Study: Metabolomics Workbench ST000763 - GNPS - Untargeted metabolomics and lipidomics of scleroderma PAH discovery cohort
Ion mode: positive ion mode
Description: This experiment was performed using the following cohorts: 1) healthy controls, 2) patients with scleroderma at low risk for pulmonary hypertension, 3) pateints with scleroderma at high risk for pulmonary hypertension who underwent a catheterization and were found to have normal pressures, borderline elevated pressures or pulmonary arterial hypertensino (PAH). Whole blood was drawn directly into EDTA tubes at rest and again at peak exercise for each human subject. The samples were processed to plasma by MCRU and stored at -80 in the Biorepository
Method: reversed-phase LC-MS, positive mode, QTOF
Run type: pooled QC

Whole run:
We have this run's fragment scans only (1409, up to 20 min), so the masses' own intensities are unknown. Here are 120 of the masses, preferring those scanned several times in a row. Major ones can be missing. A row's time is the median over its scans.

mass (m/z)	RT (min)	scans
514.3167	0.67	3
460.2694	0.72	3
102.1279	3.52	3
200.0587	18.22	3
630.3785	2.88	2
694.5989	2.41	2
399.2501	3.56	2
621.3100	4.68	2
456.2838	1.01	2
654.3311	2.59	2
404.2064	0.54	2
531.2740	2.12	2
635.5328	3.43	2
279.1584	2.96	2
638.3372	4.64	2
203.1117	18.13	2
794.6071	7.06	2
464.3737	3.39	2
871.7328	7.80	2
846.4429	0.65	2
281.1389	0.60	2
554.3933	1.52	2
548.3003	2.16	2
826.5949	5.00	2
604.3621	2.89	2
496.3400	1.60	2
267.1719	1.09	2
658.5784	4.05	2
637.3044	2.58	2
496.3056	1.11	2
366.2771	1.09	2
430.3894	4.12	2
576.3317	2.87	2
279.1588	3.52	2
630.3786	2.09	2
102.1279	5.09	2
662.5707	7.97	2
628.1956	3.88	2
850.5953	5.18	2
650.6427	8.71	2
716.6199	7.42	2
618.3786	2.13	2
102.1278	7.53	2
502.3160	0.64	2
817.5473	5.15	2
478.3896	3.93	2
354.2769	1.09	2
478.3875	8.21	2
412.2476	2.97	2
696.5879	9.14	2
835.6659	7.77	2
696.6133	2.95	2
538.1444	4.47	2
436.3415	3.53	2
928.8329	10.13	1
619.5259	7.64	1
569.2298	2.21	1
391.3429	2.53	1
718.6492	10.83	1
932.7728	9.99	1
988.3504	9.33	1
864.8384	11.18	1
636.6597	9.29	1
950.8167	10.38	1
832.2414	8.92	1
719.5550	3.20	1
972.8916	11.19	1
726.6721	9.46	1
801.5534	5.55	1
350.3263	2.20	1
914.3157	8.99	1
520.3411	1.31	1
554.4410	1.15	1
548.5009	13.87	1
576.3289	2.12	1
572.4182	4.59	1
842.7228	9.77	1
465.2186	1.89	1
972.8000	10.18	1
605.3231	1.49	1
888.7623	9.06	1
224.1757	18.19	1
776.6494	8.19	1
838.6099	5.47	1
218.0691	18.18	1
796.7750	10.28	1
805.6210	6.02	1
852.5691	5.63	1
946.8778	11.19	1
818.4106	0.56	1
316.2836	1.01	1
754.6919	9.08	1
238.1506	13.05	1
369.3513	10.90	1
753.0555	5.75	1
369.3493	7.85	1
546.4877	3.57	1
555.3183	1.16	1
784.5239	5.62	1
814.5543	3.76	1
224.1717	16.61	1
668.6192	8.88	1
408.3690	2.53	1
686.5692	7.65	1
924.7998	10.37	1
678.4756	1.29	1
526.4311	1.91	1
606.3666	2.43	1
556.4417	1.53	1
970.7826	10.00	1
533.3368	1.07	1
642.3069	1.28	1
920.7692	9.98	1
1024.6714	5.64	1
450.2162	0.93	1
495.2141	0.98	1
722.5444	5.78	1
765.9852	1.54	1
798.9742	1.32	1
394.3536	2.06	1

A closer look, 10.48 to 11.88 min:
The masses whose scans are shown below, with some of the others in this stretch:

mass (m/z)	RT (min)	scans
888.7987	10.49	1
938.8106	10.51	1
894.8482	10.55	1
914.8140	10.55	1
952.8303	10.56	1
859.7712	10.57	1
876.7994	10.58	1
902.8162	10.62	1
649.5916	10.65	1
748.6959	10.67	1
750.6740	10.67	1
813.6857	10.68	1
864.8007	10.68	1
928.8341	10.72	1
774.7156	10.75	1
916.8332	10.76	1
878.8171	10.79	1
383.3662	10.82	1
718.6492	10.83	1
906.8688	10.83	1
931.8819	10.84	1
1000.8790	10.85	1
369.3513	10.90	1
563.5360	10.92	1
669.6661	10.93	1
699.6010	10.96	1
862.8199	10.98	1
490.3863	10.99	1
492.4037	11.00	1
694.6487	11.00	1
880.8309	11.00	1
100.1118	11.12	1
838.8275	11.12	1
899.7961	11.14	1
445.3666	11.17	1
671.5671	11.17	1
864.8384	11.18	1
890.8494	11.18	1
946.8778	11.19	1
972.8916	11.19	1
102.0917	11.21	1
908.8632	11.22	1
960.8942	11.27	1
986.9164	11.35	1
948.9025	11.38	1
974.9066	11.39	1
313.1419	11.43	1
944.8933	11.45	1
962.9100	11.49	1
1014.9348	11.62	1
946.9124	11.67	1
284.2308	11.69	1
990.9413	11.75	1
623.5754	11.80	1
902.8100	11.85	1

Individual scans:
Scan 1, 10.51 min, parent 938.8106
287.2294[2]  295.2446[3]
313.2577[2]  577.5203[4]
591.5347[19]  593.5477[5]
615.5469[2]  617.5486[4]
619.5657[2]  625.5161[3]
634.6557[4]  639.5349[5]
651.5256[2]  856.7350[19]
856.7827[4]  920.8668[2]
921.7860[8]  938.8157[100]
Ion formula probably C60H108NO6+.
Assigned peaks: 295.2446 C22H31+; 577.5203 C37H69O4+; 591.5347 C38H71O4+; 617.5486 C40H73O4+; 619.5657 C40H75O4+; 634.6557 C42H84NO2+; 639.5349 C42H71O4+; 856.7350 C58H96O4+•; 856.7827 C55H102NO5+ loss of C5H6O; 938.8157 C60H108NO6+ (precursor)

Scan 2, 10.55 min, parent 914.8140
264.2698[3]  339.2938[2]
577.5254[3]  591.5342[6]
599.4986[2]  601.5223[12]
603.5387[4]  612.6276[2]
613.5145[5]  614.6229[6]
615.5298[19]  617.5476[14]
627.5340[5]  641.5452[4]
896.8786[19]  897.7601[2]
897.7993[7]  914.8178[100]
The ion is C58H108NO6+.

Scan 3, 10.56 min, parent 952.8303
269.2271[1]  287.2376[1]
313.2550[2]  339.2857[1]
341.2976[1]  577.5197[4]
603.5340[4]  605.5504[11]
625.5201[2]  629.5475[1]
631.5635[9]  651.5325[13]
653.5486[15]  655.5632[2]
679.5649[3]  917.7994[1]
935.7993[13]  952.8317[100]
The ion is C61H110NO6+.
Assigned peaks: 269.2271 C20H29+; 287.2376 C20H31O+; 313.2550 C22H33O+; 577.5197 C37H69O4+; 603.5340 C39H71O4+; 605.5504 C39H73O4+; 625.5201 C41H69O4+; 653.5486 C43H73O4+; 679.5649 C45H75O4+; 917.7994 C61H105O5+ loss of H2O + NH3; 952.8317 C61H110NO6+ (precursor)

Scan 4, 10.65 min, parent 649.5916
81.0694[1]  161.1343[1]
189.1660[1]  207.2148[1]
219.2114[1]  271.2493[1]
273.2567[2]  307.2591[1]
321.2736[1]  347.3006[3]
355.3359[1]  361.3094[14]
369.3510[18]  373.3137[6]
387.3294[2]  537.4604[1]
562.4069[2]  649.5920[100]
Tentatively the lipid CE 18:2 (C45H76O2, [M+H]+).
Assigned peaks: 81.0694 C6H9+; 219.2114 C16H27+; 355.3359 C26H43+; 361.3094 C24H41O2+; 369.3510 C27H45+; 373.3137 C25H41O2+; 387.3294 C26H43O2+; 649.5920 C45H77O2+ (precursor)

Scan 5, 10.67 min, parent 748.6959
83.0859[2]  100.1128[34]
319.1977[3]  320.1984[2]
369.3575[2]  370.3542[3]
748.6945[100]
Ion formula probably C51H90NO2+.
Assigned peaks: 83.0859 C6H11+; 748.6945 C51H90NO2+ (precursor)

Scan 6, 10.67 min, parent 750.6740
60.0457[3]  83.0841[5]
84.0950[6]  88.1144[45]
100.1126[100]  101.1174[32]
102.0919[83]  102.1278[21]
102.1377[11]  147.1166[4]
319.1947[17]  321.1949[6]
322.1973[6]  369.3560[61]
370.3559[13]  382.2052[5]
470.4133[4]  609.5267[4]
Low-mass fragments fit 102.1278 C6H16N+, 100.1126 C6H14N+. No confident formula. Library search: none.

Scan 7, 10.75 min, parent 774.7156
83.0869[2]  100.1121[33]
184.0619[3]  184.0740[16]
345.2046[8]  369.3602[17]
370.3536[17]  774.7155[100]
Low-mass fragments fit 100.1121 C6H14N+, 83.0869 C6H11+. No confident formula. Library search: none.

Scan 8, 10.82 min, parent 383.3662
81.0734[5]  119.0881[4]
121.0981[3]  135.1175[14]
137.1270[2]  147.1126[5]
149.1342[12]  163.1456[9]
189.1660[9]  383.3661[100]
The ion is C28H47+. A better scan would help confirm this.

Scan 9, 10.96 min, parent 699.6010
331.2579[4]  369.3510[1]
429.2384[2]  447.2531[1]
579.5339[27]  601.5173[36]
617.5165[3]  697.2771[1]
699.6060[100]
Reads as inorganic or metal-containing ion.

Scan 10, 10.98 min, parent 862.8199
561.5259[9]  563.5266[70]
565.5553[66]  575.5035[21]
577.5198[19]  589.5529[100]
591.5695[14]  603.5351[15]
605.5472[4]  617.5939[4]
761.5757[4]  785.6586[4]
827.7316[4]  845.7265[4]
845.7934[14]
The ion is C55H108NO5+. Likely class: Glycerolipids. A better scan would help confirm this.
Assigned peaks: 561.5259 C37H69O3+; 565.5553 C37H73O3+; 577.5198 C37H69O4+; 591.5695 C39H75O3+; 845.7934 C55H105O5+ loss of NH3

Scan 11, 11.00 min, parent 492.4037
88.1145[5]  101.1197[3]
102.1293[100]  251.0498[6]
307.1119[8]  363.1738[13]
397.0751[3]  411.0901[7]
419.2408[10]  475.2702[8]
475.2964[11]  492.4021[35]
Low-mass fragments fit 102.1293 C6H16N+. Formula candidates: C30H54NO4+ 0.13. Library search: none.

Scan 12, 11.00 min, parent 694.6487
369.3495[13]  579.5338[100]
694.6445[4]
The ion is C47H84NO2+. A better scan would help confirm this.

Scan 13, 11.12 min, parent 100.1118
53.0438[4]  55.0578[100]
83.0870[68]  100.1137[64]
Ion formula probably C6H14N+. A better scan would help confirm this.

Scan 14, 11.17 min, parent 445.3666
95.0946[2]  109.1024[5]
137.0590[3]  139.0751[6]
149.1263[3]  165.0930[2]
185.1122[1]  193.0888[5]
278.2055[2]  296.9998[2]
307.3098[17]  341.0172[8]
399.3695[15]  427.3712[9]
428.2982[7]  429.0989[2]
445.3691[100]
The ion is C29H49O3+. A better scan would help confirm this.

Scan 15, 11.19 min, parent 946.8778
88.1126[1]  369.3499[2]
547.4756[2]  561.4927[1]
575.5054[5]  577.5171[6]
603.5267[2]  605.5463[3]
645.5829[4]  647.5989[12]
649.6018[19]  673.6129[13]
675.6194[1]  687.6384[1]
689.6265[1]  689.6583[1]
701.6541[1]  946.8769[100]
Ion formula probably C60H116NO6+. The call may need more than this one scan.
Assigned peaks: 547.4756 C35H63O4+; 561.4927 C36H65O4+; 575.5054 C37H67O4+; 645.5829 C42H77O4+; 647.5989 C42H79O4+; 673.6129 C44H81O4+; 946.8769 C60H116NO6+ (precursor)

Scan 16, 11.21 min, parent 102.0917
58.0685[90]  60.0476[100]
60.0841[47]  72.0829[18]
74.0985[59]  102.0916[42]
Ion formula probably C5H12NO+.

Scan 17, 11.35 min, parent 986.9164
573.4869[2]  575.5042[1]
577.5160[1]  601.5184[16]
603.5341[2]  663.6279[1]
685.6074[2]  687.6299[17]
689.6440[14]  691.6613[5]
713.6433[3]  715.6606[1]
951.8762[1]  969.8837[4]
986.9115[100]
Ion formula probably C63H120NO6+.
Assigned peaks: 573.4869 C37H65O4+; 575.5042 C37H67O4+; 601.5184 C39H69O4+; 603.5341 C39H71O4+; 663.6279 C43H83O4+; 685.6074 C44H79NO4+•; 687.6299 C45H83O4+; 689.6440 C45H85O4+; 691.6613 C45H87O4+; 713.6433 C47H85O4+; 715.6606 C47H87O4+; 969.8837 C63H117O6+ loss of NH3; 986.9115 C63H120NO6+ (precursor)

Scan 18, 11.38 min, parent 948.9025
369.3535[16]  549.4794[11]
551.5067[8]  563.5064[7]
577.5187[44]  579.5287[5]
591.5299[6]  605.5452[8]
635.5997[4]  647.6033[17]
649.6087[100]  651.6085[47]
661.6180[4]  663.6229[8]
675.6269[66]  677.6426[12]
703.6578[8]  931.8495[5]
The ion is C60H118NO6+. Likely class: Glycerolipids.
Assigned peaks: 369.3535 C27H45+; 549.4794 C34H63NO4+•; 551.5067 C35H67O4+; 563.5064 C36H67O4+; 577.5187 C37H69O4+; 635.5997 C41H79O4+; 647.6033 C42H79O4+; 661.6180 C43H81O4+; 675.6269 C44H83O4+; 677.6426 C44H85O4+

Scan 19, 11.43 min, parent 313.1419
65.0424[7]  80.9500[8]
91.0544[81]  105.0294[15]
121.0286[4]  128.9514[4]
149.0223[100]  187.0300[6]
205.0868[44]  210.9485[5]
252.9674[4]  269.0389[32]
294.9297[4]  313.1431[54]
The ion is C19H21O4+. A better scan would help confirm this.

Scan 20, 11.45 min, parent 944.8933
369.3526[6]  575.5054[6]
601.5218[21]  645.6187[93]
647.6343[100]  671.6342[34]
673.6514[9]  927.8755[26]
Ion formula probably C61H118NO5+.
Assigned peaks: 369.3526 C27H45+; 575.5054 C37H67O4+; 645.6187 C43H81O3+; 647.6343 C43H83O3+; 671.6342 C45H83O3+; 673.6514 C45H85O3+; 927.8755 C61H115O5+ loss of NH3

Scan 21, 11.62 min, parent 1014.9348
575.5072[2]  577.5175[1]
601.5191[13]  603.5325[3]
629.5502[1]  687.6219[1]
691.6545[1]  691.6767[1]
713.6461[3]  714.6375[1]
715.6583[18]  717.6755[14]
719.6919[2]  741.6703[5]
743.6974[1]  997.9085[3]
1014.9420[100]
The ion is C65H124NO6+.
Assigned peaks: 575.5072 C37H67O4+; 577.5175 C37H69O4+; 601.5191 C39H69O4+; 629.5502 C41H73O4+; 713.6461 C47H85O4+; 715.6583 C47H87O4+; 717.6755 C47H89O4+; 719.6919 C47H91O4+; 741.6703 C48H87NO4+•; 743.6974 C49H91O4+; 1014.9420 C65H124NO6+ (precursor)

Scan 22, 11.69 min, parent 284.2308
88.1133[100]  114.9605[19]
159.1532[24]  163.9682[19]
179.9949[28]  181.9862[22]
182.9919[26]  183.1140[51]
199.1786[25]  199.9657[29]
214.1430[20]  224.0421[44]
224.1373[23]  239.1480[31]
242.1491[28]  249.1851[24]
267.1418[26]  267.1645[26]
Low-mass fragments fit 88.1133 C5H14N+. No confident formula. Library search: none.

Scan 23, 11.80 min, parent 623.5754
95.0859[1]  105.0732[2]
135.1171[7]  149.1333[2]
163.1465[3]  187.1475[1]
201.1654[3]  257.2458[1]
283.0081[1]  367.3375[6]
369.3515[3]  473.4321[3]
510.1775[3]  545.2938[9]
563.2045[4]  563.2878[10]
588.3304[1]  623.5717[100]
Low-mass fragments fit 149.1333 C11H17+, 135.1171 C10H15+, 95.0859 C7H11+. No confident formula. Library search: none.

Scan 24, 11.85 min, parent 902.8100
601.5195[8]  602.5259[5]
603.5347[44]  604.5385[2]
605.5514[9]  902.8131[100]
C57H104O6, seen as [M+NH4]+: TG 54:3.
Assigned peaks: 601.5195 C39H69O4+; 603.5347 C39H71O4+; 605.5514 C39H73O4+; 902.8131 C57H108NO6+ (precursor)

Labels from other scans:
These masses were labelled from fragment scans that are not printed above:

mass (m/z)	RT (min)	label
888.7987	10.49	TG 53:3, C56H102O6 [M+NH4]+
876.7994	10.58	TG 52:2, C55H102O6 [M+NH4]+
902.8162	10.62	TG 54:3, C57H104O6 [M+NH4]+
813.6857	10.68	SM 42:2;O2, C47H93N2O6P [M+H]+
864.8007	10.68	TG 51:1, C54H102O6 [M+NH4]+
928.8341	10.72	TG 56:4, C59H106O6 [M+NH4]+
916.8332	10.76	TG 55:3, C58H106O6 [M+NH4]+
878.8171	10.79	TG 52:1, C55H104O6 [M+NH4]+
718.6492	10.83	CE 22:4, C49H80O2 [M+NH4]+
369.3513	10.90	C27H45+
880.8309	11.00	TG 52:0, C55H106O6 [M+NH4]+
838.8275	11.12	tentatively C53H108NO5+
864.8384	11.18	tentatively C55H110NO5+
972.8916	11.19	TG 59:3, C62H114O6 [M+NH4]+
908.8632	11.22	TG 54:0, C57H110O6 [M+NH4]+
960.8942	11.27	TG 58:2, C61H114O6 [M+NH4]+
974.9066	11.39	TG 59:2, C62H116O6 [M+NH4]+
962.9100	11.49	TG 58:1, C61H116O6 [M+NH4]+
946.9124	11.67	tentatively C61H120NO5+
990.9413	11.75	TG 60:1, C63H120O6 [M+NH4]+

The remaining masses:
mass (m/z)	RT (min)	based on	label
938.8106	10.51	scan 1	tentatively C60H108NO6+
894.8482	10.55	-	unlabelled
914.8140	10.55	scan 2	probably C58H108NO6+
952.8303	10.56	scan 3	C61H110NO6+
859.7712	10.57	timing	probably [M+H]+ of the molecule that gives 876.7994 (TG 52:2)
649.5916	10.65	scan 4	tentatively CE 18:2, C45H76O2 [M+H]+
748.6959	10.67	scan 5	tentatively C51H90NO2+
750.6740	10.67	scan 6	unlabelled
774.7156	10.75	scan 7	unlabelled
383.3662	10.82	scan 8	probably C28H47+
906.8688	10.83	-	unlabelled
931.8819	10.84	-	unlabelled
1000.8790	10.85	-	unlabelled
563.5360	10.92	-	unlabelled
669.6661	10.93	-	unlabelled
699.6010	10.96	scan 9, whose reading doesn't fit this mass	unlabelled
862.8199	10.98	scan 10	probably C55H108NO5+
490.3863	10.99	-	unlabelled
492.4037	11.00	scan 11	unlabelled
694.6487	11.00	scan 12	probably C47H84NO2+
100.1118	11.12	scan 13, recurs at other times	tentatively C6H14N+ (perhaps background, or a peak's tail)
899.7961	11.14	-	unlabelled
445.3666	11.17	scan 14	probably C29H49O3+
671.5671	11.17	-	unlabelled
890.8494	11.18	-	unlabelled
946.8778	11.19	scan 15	tentatively C60H116NO6+
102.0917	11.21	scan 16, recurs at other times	tentatively C5H12NO+ (perhaps background, or a peak's tail)
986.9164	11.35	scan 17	tentatively C63H120NO6+
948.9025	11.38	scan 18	C60H118NO6+
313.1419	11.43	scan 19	probably C19H21O4+
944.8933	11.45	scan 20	tentatively C61H118NO5+
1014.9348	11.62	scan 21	C65H124NO6+
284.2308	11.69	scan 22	unlabelled
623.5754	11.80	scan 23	unlabelled
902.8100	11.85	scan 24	putatively TG 54:3, C57H104O6 [M+NH4]+

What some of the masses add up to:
- At 10.58 min, 2 masses probably come from one molecule, TG 52:2 (C55H102O6): 876.7994 [M+NH4]+ and 859.7712 [M+H]+.